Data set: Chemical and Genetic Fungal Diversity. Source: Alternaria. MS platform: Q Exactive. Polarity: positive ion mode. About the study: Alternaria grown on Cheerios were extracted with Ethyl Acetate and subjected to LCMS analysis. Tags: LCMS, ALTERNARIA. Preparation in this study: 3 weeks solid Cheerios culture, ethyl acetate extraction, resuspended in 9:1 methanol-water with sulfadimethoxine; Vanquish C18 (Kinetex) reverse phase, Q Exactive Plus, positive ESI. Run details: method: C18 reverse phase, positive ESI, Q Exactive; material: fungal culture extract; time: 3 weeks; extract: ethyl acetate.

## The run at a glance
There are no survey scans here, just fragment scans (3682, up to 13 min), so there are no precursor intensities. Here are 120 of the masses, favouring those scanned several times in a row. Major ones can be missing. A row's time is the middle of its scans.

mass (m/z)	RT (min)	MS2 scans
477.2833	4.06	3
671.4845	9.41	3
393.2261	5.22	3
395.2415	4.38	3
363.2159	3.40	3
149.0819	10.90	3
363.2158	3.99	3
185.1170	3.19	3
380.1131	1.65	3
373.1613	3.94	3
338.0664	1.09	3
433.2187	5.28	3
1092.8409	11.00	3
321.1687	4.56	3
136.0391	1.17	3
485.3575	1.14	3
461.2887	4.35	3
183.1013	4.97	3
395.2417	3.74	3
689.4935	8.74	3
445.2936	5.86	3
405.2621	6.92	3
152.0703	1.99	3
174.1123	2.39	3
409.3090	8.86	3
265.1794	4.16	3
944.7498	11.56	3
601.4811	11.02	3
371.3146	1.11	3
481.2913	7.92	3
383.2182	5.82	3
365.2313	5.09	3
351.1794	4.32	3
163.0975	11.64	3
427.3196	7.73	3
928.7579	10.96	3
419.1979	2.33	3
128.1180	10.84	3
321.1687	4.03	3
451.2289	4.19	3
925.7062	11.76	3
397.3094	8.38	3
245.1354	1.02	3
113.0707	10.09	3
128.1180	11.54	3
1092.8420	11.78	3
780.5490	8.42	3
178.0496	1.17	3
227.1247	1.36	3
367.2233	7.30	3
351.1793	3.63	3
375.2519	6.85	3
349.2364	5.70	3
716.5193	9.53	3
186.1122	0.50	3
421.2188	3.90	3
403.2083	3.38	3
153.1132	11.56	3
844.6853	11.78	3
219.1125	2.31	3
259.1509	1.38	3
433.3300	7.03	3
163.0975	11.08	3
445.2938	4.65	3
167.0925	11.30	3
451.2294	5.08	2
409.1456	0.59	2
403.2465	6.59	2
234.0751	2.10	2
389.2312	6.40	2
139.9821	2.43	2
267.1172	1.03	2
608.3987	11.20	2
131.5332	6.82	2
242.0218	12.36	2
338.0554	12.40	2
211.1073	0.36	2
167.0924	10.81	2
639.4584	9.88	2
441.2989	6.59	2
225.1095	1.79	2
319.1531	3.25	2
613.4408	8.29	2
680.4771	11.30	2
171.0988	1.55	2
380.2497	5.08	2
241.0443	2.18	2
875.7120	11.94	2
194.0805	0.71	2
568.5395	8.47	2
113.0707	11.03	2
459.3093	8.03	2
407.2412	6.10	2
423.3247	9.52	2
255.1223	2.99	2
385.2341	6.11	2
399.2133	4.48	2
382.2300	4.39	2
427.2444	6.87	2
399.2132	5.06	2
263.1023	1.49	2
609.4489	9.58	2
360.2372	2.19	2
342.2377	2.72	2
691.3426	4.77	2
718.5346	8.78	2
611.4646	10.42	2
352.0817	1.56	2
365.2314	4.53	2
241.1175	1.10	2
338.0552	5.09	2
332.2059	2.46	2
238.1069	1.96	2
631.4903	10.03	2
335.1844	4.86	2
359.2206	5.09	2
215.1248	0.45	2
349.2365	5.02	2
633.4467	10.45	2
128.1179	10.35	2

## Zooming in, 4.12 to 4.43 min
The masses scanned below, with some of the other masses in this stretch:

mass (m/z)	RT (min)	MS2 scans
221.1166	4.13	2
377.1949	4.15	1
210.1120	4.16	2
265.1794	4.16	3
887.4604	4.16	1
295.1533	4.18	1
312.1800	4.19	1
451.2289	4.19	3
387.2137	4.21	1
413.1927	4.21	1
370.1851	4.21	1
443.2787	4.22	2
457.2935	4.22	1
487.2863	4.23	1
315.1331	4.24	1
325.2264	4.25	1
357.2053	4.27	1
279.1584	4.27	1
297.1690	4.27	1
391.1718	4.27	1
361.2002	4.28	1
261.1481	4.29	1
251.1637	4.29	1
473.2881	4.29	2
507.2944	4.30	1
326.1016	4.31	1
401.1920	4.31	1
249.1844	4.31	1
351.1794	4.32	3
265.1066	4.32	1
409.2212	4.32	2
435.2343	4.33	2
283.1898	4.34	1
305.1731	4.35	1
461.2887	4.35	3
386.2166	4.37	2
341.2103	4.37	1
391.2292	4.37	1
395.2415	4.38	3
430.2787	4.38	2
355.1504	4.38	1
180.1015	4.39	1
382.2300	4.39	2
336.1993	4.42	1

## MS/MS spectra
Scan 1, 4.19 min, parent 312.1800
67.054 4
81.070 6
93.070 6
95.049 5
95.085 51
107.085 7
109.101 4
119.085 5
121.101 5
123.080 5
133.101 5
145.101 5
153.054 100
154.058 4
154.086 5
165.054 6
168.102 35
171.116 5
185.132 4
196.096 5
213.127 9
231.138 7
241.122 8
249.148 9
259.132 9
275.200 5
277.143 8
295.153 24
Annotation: Composition C16H26NO5+; not identified further. Estimated probability 1.00.
Peak assignments: 295.153: C16H23O5+ (NH3 lost); 277.143: C16H21O4+ (H2O + NH3 lost); 259.132: C16H19O3+ (2 H2O + NH3 lost); 249.148: C15H21O3+ (CH5NO2 lost); 241.122: C16H17O2+; 231.138: C15H19O2+; 213.127: C15H17O+; 196.096: C10H14NO3+ (C6H12O2 lost); 185.132: C14H17+; 171.116: C13H15+; 168.102: C9H14NO2+ (C7H12O3 lost); 165.054: C9H9O3+ (C7H17NO2 lost); 154.086: C8H12NO2+ (C8H14O3 lost); 153.054: C8H9O3+ (C8H17NO2 lost); 145.101: C11H13+ (C5H13NO5 lost); 123.080: C8H11O+ (C8H15NO4 lost); 119.085: C9H11+ (C7H15NO5 lost); 109.101: C8H13+; 107.085: C8H11+; 95.085: C7H11+; 95.049: C6H7O+; 93.070: C7H9+; 81.070: C6H9+; 67.054: C5H7+

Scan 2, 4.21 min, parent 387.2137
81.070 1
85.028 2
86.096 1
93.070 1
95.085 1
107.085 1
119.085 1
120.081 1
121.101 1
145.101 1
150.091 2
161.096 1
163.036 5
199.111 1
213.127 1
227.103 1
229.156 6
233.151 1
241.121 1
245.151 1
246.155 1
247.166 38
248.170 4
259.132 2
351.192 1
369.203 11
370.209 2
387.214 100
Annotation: Ion C21H32NaO5+, likely [M+Na]+ of C21H32O5; structure open. Estimated probability 0.91.
Peak assignments: 387.214: precursor; 369.203: C21H30NaO4+ (H2O lost); 259.132: C16H19O3+; 247.166: C14H24NaO2+ (C7H8O3 lost); 229.156: C14H22NaO+ (C7H10O4 lost); 163.036: C7H8NaO3+; 85.028: C4H5O2+

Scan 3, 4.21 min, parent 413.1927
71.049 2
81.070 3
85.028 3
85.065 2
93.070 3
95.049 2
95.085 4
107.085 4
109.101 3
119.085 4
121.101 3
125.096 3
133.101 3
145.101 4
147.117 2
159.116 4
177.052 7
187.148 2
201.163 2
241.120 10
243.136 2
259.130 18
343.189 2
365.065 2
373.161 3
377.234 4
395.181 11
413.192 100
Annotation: Ion C22H30NaO6+, likely [M+Na]+ of C22H30O6; structure open. Estimated probability 0.94.
Peak assignments: 413.192: precursor; 395.181: C22H28NaO5+ (H2O lost); 373.161: C19H26NaO6+ (C3H4 lost); 343.189: C21H27O4+ (CH3NaO2 lost); 259.130: C14H20NaO3+ (C8H10O3 lost); 243.136: C14H20NaO2+ (C8H10O4 lost); 241.120: C14H18NaO2+ (C8H12O4 lost); 201.163: C15H21+; 187.148: C14H19+; 177.052: C8H10NaO3+; 159.116: C12H15+; 145.101: C11H13+; 125.096: C8H13O+; 119.085: C9H11+; 109.101: C8H13+; 107.085: C8H11+; 95.085: C7H11+; 95.049: C6H7O+; 93.070: C7H9+; 85.065: C5H9O+; 85.028: C4H5O2+; 81.070: C6H9+; 71.049: C4H7O+

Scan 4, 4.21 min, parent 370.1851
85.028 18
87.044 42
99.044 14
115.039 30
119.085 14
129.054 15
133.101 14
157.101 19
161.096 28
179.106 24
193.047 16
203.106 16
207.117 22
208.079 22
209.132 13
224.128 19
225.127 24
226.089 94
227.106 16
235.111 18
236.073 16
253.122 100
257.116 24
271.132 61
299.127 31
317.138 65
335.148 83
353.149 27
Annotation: Ion C18H28NO7+, likely [M+NH4]+ of C18H24O7; structure open. Estimated probability 0.99.
Peak assignments: 335.148: C18H23O6+ (H2O + NH3 lost); 317.138: C18H21O5+ (2 H2O + NH3 lost); 299.127: C18H19O4+; 271.132: C17H19O3+; 257.116: C16H17O3+; 253.122: C17H17O2+; 235.111: C17H15O+; 227.106: C15H15O2+; 225.127: C16H17O+; 224.128: C12H18NO3+ (C6H10O4 lost); 209.132: C16H17+; 207.117: C16H15+; 203.106: C13H15O2+ (C5H13NO5 lost); 179.106: C11H15O2+ (C7H13NO5 lost); 161.096: C11H13O+; 157.101: C12H13+; 129.054: C6H9O3+; 119.085: C9H11+; 115.039: C5H7O3+; 99.044: C5H7O2+; 87.044: C4H7O2+; 85.028: C4H5O2+

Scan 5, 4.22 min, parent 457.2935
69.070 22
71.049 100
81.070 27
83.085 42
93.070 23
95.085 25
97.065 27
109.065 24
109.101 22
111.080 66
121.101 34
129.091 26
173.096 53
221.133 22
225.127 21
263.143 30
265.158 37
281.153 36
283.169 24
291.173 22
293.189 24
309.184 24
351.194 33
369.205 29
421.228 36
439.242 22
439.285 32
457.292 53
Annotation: Composition C28H41O5+; not identified further. Estimated probability 0.93.
Peak assignments: 457.292: precursor; 439.285: C28H39O4+ (H2O lost); 369.205: C23H29O4+ (C5H12O lost); 309.184: C21H25O2+ (C7H16O3 lost); 293.189: C21H25O+ (C7H16O4 lost); 283.169: C19H23O2+ (C9H18O3 lost); 281.153: C19H21O2+ (C9H20O3 lost); 265.158: C19H21O+ (C9H20O4 lost); 225.127: C16H17O+; 221.133: C17H17+; 173.096: C12H13O+; 129.091: C7H13O2+; 111.080: C7H11O+; 109.101: C8H13+; 109.065: C7H9O+; 97.065: C6H9O+; 95.085: C7H11+; 93.070: C7H9+; 83.085: C6H11+; 81.070: C6H9+; 71.049: C4H7O+; 69.070: C5H9+

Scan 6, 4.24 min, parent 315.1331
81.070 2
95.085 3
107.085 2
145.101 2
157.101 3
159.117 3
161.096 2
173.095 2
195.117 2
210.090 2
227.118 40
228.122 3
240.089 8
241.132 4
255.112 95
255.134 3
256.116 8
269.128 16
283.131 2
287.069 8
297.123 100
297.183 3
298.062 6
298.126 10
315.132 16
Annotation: Ion C17H19N2O4+, likely [M+H]+ of C17H18N2O4; structure open. Estimated probability 0.95.
Peak assignments: 315.132: precursor; 297.123: C17H17N2O3+ (H2O lost); 269.128: C16H17N2O2+ (CH2O2 lost); 255.112: C15H15N2O2+ (C2H4O2 lost); 227.118: C14H15N2O+ (C3H4O3 lost)

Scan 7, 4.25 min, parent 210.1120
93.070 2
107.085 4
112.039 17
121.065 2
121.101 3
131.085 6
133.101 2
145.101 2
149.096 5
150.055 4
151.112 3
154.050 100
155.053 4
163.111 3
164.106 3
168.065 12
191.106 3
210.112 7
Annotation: Ion C11H16NO3+, likely [M+H]+ of C11H15NO3; structure open. Estimated probability 0.89.
Peak assignments: 210.112: precursor; 168.065: C8H10NO3+ (C3H6 lost); 154.050: C7H8NO3+ (C4H8 lost); 150.055: C8H8NO2+ (C3H8O lost); 149.096: C10H13O+ (CH3NO2 lost); 131.085: C10H11+ (CH5NO3 lost); 112.039: C5H6NO2+ (C6H10O lost)

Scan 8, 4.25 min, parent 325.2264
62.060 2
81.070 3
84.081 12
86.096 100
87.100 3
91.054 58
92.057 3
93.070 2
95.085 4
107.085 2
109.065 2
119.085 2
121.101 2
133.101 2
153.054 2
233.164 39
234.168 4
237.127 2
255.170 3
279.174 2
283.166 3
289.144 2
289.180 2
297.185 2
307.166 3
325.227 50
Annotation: Level 3: C21H29N2O | [M]+ | Denatonium or isomer | CC[N+](CC)(CC(=O)Nc1c(C)cccc1C)Cc1ccccc1.
Peak assignments: 325.227: precursor; 233.164: C14H21N2O+ (C7H8 lost); 91.054: C7H7+; 86.096: C5H12N+; 84.081: C5H10N+

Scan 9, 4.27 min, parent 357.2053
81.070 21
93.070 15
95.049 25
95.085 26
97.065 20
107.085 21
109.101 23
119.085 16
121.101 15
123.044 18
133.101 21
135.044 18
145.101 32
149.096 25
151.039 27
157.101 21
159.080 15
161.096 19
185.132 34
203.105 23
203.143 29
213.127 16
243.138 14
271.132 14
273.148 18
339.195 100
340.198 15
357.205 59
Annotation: Composition C22H29O4+; not identified further. Estimated probability 1.00.
Peak assignments: 357.205: precursor; 339.195: C22H27O3+ (H2O lost); 273.148: C17H21O3+ (C5H8O lost); 271.132: C17H19O3+ (C5H10O lost); 243.138: C16H19O2+ (C6H10O2 lost); 213.127: C15H17O+ (C7H12O3 lost); 203.143: C14H19O+ (C8H10O3 lost); 185.132: C14H17+ (C8H12O4 lost); 161.096: C11H13O+ (C11H16O3 lost); 159.080: C11H11O+ (C11H18O3 lost); 157.101: C12H13+; 151.039: C8H7O3+; 149.096: C10H13O+; 145.101: C11H13+; 135.044: C8H7O2+; 123.044: C7H7O2+; 119.085: C9H11+; 109.101: C8H13+; 107.085: C8H11+; 97.065: C6H9O+; 95.085: C7H11+; 95.049: C6H7O+; 93.070: C7H9+; 81.070: C6H9+

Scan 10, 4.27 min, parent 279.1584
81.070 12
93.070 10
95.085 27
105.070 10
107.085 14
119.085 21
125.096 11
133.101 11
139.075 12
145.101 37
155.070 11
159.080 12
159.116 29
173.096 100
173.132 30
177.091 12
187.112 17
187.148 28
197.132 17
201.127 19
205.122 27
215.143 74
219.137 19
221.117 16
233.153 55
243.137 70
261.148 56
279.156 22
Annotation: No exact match. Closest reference: Damsin, C=C1C(=O)OC2C1CCC(C)C1CCC(=O)C12C ([M+H]+ 249.1485), shifted by +30.0106 (+CH2O). Likely C16H22O4, observed as [M+H]+. The scaffold is a hypothesis.
Peak assignments: 279.156: precursor; 261.148: C16H21O3+ (H2O lost); 243.137: C16H19O2+ (2 H2O lost); 233.153: C15H21O2+ (CH2O2 lost); 221.117: C13H17O3+ (C3H6O lost); 219.137: C14H19O2+ (C2H4O2 lost); 215.143: C15H19O+ (CH2O2 + H2O lost); 205.122: C13H17O2+ (C3H6O2 lost); 201.127: C14H17O+ (C2H6O3 lost); 187.148: C14H19+ (C2H4O4 lost); 187.112: C13H15O+ (C3H8O3 lost); 177.091: C11H13O2+ (C5H10O2 lost); 173.096: C12H13O+ (C4H10O3 lost); 159.116: C12H15+ (C4H8O4 lost); 159.080: C11H11O+ (C5H12O3 lost); 145.101: C11H13+ (C5H10O4 lost); 139.075: C8H11O2+ (C8H12O2 lost); 125.096: C8H13O+ (C8H10O3 lost); 119.085: C9H11+ (C7H12O4 lost); 107.085: C8H11+ (C8H12O4 lost); 105.070: C8H9+ (C8H14O4 lost); 95.085: C7H11+ (C9H12O4 lost); 93.070: C7H9+ (C9H14O4 lost); 81.070: C6H9+ (C10H14O4 lost)

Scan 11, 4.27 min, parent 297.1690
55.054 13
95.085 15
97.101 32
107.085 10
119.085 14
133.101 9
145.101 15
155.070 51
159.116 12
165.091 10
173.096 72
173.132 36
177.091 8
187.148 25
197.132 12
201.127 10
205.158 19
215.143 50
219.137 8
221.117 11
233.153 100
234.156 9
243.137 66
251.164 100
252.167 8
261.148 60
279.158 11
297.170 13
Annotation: Ion C16H25O5+, likely [M+H]+ of C16H24O5; structure open. Estimated probability 0.80.
Peak assignments: 297.170: precursor; 279.158: C16H23O4+ (H2O lost); 261.148: C16H21O3+ (2 H2O lost); 251.164: C15H23O3+ (CH2O2 lost); 243.137: C16H19O2+ (3 H2O lost); 233.153: C15H21O2+ (CH2O2 + H2O lost); 221.117: C13H17O3+ (C3H8O2 lost); 219.137: C14H19O2+ (C2H6O3 lost); 215.143: C15H19O+; 205.158: C14H21O+ (C2H4O4 lost); 201.127: C14H17O+; 197.132: C15H17+; 187.148: C14H19+ (C2H6O5 lost); 177.091: C11H13O2+ (C5H12O3 lost); 173.132: C13H17+ (C3H8O5 lost); 165.091: C10H13O2+ (C6H12O3 lost); 159.116: C12H15+ (C4H10O5 lost); 155.070: C8H11O3+ (C8H14O2 lost); 145.101: C11H13+ (C5H12O5 lost); 119.085: C9H11+ (C7H14O5 lost); 107.085: C8H11+ (C8H14O5 lost); 97.101: C7H13+; 95.085: C7H11+; 55.054: C4H7+

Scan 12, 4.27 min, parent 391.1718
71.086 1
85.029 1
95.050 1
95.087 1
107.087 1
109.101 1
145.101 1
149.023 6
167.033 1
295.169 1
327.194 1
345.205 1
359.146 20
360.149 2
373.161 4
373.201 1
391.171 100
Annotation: Ion C19H28NaO7+, likely [M+Na]+ of C19H28O7; structure open. Estimated probability 0.96.
Peak assignments: 391.171: precursor; 373.161: C19H26NaO6+ (H2O lost); 359.146: C18H24NaO6+ (CH4O lost); 167.033: C8H7O4+; 149.023: C8H5O3+

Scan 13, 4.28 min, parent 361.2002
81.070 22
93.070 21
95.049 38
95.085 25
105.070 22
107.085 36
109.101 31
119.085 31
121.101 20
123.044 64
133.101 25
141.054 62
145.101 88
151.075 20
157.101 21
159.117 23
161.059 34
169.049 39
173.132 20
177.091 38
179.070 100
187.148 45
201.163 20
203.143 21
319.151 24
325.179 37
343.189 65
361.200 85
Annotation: Composition C21H29O5+; not identified further. Estimated probability 1.00.
Peak assignments: 361.200: precursor; 343.189: C21H27O4+ (H2O lost); 325.179: C21H25O3+ (2 H2O lost); 203.143: C14H19O+ (C7H10O4 lost); 201.163: C15H21+ (C6H8O5 lost); 187.148: C14H19+ (C7H10O5 lost); 179.070: C10H11O3+ (C11H18O2 lost); 177.091: C11H13O2+ (C10H16O3 lost); 173.132: C13H17+ (C8H12O5 lost); 169.049: C8H9O4+ (C13H20O lost); 161.059: C10H9O2+; 159.117: C12H15+; 157.101: C12H13+; 151.075: C9H11O2+; 145.101: C11H13+; 141.054: C7H9O3+; 123.044: C7H7O2+; 119.085: C9H11+; 109.101: C8H13+; 107.085: C8H11+; 105.070: C8H9+; 95.085: C7H11+; 95.049: C6H7O+; 93.070: C7H9+; 81.070: C6H9+

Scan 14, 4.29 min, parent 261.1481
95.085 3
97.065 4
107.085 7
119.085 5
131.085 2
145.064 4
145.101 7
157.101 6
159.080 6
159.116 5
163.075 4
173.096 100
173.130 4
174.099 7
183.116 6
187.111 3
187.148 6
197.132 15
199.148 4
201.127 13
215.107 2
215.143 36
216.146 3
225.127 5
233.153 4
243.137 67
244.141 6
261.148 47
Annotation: Elutes with scan 10, and the two masses fit one molecule, C16H22O4, as [M+H]+ there and [M+H-H2O]+ here. So this ion is probably C16H21O3+.
Peak assignments: 261.148: precursor; 243.137: C16H19O2+ (H2O lost); 233.153: C15H21O2+ (CO lost); 225.127: C16H17O+ (2 H2O lost); 215.143: C15H19O+ (CH2O2 lost); 201.127: C14H17O+ (C2H4O2 lost); 199.148: C15H19+ (CH2O3 lost); 197.132: C15H17+ (CH2O2 + H2O lost); 187.148: C14H19+ (C2H2O3 lost); 187.111: C13H15O+ (C3H6O2 lost); 183.116: C14H15+ (C2H6O3 lost); 173.096: C12H13O+ (C4H8O2 lost); 163.075: C10H11O2+ (C6H10O lost); 159.116: C12H15+ (C4H6O3 lost); 159.080: C11H11O+ (C5H10O2 lost); 157.101: C12H13+ (C4H8O3 lost); 145.101: C11H13+ (C5H8O3 lost); 145.064: C10H9O+ (C6H12O2 lost); 131.085: C10H11+ (C6H10O3 lost); 119.085: C9H11+ (C7H10O3 lost); 107.085: C8H11+ (C8H10O3 lost); 95.085: C7H11+ (C9H10O3 lost)

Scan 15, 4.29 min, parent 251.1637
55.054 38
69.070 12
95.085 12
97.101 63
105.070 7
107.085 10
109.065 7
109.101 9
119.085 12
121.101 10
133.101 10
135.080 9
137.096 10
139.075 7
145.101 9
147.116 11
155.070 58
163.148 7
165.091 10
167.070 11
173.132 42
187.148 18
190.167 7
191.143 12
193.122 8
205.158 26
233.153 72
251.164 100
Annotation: Composition C15H23O3+; not identified further. Estimated probability 1.00.
Peak assignments: 251.164: precursor; 233.153: C15H21O2+ (H2O lost); 205.158: C14H21O+ (CH2O2 lost); 193.122: C12H17O2+ (C3H6O lost); 191.143: C13H19O+ (C2H4O2 lost); 187.148: C14H19+ (CH2O2 + H2O lost); 173.132: C13H17+ (C2H6O3 lost); 167.070: C9H11O3+ (C6H12 lost); 165.091: C10H13O2+ (C5H10O lost); 163.148: C12H19+ (C3H4O3 lost); 155.070: C8H11O3+ (C7H12 lost); 145.101: C11H13+ (C4H10O3 lost); 139.075: C8H11O2+ (C7H12O lost); 137.096: C9H13O+ (C6H10O2 lost); 135.080: C9H11O+ (C6H12O2 lost); 119.085: C9H11+ (C6H12O3 lost); 109.101: C8H13+ (C7H10O3 lost); 109.065: C7H9O+ (C8H14O2 lost); 107.085: C8H11+ (C7H12O3 lost); 105.070: C8H9+ (C7H14O3 lost); 97.101: C7H13+ (C8H10O3 lost); 95.085: C7H11+ (C8H12O3 lost); 69.070: C5H9+ (C10H14O3 lost); 55.054: C4H7+ (C11H16O3 lost)

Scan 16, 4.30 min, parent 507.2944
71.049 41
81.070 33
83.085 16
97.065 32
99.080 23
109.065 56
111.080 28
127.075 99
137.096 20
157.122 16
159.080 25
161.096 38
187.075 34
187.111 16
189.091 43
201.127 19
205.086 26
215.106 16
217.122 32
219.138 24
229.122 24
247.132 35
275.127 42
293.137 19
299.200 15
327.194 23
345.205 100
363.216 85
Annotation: Ion formula probably C28H43O8+. Estimated probability 0.81.
Peak assignments: 363.216: C21H31O5+ (C7H12O3 lost); 345.205: C21H29O4+ (C7H14O4 lost); 327.194: C21H27O3+ (C7H16O5 lost); 299.200: C20H27O2+; 293.137: C16H21O5+; 275.127: C16H19O4+; 247.132: C15H19O3+; 229.122: C15H17O2+; 219.138: C14H19O2+; 217.122: C14H17O2+; 215.106: C14H15O2+; 205.086: C12H13O3+; 201.127: C14H17O+; 189.091: C12H13O2+; 187.111: C13H15O+; 187.075: C12H11O2+; 161.096: C11H13O+; 159.080: C11H11O+; 157.122: C9H17O2+; 137.096: C9H13O+; 127.075: C7H11O2+; 111.080: C7H11O+; 109.065: C7H9O+; 99.080: C6H11O+; 97.065: C6H9O+; 83.085: C6H11+; 81.070: C6H9+; 71.049: C4H7O+

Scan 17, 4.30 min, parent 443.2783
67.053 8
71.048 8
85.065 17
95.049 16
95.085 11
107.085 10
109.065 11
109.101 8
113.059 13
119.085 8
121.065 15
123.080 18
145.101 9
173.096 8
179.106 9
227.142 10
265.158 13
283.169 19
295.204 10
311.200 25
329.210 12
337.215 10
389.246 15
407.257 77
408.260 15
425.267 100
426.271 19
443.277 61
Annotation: Composition C27H39O5+; not identified further. Estimated probability 1.00.
Peak assignments: 443.277: precursor; 425.267: C27H37O4+ (H2O lost); 407.257: C27H35O3+ (2 H2O lost); 389.246: C27H33O2+ (3 H2O lost); 337.215: C23H29O2+ (C4H10O3 lost); 329.210: C21H29O3+ (C6H10O2 lost); 311.200: C21H27O2+ (C6H12O3 lost); 295.204: C21H27O+ (C6H12O4 lost); 283.169: C19H23O2+ (C8H16O3 lost); 265.158: C19H21O+ (C8H18O4 lost); 227.142: C16H19O+; 179.106: C11H15O2+; 173.096: C12H13O+; 145.101: C11H13+; 123.080: C8H11O+; 121.065: C8H9O+; 119.085: C9H11+; 113.059: C6H9O2+; 109.101: C8H13+; 109.065: C7H9O+; 107.085: C8H11+; 95.085: C7H11+; 95.049: C6H7O+; 85.065: C5H9O+; 71.048: C4H7O+; 67.053: C5H7+

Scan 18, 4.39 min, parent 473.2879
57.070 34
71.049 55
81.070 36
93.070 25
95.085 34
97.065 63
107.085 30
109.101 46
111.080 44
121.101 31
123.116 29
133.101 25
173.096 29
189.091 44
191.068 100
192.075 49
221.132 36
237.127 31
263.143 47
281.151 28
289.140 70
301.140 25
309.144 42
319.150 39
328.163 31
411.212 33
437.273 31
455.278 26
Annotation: Ion formula probably C28H41O6+. Estimated probability 0.76.
Peak assignments: 455.278: C28H39O5+ (H2O lost); 237.127: C17H17O+; 221.132: C17H17+; 189.091: C12H13O2+; 173.096: C12H13O+; 123.116: C9H15+; 111.080: C7H11O+; 109.101: C8H13+; 107.085: C8H11+; 97.065: C6H9O+; 95.085: C7H11+; 93.070: C7H9+; 81.070: C6H9+; 71.049: C4H7O+; 57.070: C4H9+

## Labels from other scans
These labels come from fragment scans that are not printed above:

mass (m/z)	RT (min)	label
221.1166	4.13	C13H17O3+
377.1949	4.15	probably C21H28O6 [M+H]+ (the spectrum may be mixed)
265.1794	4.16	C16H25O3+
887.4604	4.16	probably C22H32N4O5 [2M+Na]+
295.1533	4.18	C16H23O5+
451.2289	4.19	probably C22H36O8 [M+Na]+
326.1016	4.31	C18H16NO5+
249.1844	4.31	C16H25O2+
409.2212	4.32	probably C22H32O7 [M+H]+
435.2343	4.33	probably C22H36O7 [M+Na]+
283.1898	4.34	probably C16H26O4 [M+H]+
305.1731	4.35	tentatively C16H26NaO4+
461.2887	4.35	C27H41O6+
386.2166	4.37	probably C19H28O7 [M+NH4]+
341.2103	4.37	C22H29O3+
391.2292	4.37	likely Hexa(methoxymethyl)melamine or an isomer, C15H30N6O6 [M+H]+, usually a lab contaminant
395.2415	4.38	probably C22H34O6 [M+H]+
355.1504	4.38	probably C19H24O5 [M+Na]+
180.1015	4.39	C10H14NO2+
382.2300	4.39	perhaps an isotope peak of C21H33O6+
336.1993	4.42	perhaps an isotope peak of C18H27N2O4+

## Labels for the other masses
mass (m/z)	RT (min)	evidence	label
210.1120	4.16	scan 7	probably C11H15NO3 [M+H]+
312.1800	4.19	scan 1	C16H26NO5+
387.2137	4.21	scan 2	probably C21H32O5 [M+Na]+
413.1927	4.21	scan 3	probably C22H30O6 [M+Na]+
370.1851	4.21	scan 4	probably C18H24O7 [M+NH4]+
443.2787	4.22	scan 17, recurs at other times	C27H39O5+ (perhaps background, or a peak's tail)
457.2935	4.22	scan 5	C28H41O5+
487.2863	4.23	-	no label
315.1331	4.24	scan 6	probably C17H18N2O4 [M+H]+
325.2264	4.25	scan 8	tentatively Denatonium or an isomer, C21H29N2O [M]+, usually a lab contaminant
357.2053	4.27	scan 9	C22H29O4+
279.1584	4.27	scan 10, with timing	probably [M+H-H2O]+ of the molecule that gives 297.1690 (C16H24O5)
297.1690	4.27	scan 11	probably C16H24O5 [M+H]+
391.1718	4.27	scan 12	probably C19H28O7 [M+Na]+
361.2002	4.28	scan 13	C21H29O5+
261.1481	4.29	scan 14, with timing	probably [M+H-2H2O]+ of the molecule that gives 297.1690 (C16H24O5)
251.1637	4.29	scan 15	C15H23O3+
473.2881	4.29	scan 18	tentatively C28H41O6+
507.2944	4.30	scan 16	tentatively C28H43O8+
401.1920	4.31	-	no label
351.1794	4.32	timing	probably [M+H-H2O]+ of the molecule that gives 386.2166 (C19H28O7)
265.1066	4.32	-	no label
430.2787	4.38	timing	probably [M+NH4]+ of the molecule that gives 435.2343 (C22H36O7)

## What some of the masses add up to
- At 4.27 min, 3 masses probably come from one molecule, C16H24O5: 297.1690 [M+H]+, 279.1584 [M+H-H2O]+ and 261.1481 [M+H-2H2O]+.
- At 4.33 min, 2 masses probably come from one molecule, C22H36O7: 435.2343 [M+Na]+ and 430.2787 [M+NH4]+.
- At 4.37 min, 2 masses probably come from one molecule, C19H28O7: 386.2166 [M+NH4]+ and 351.1794 [M+H-H2O]+.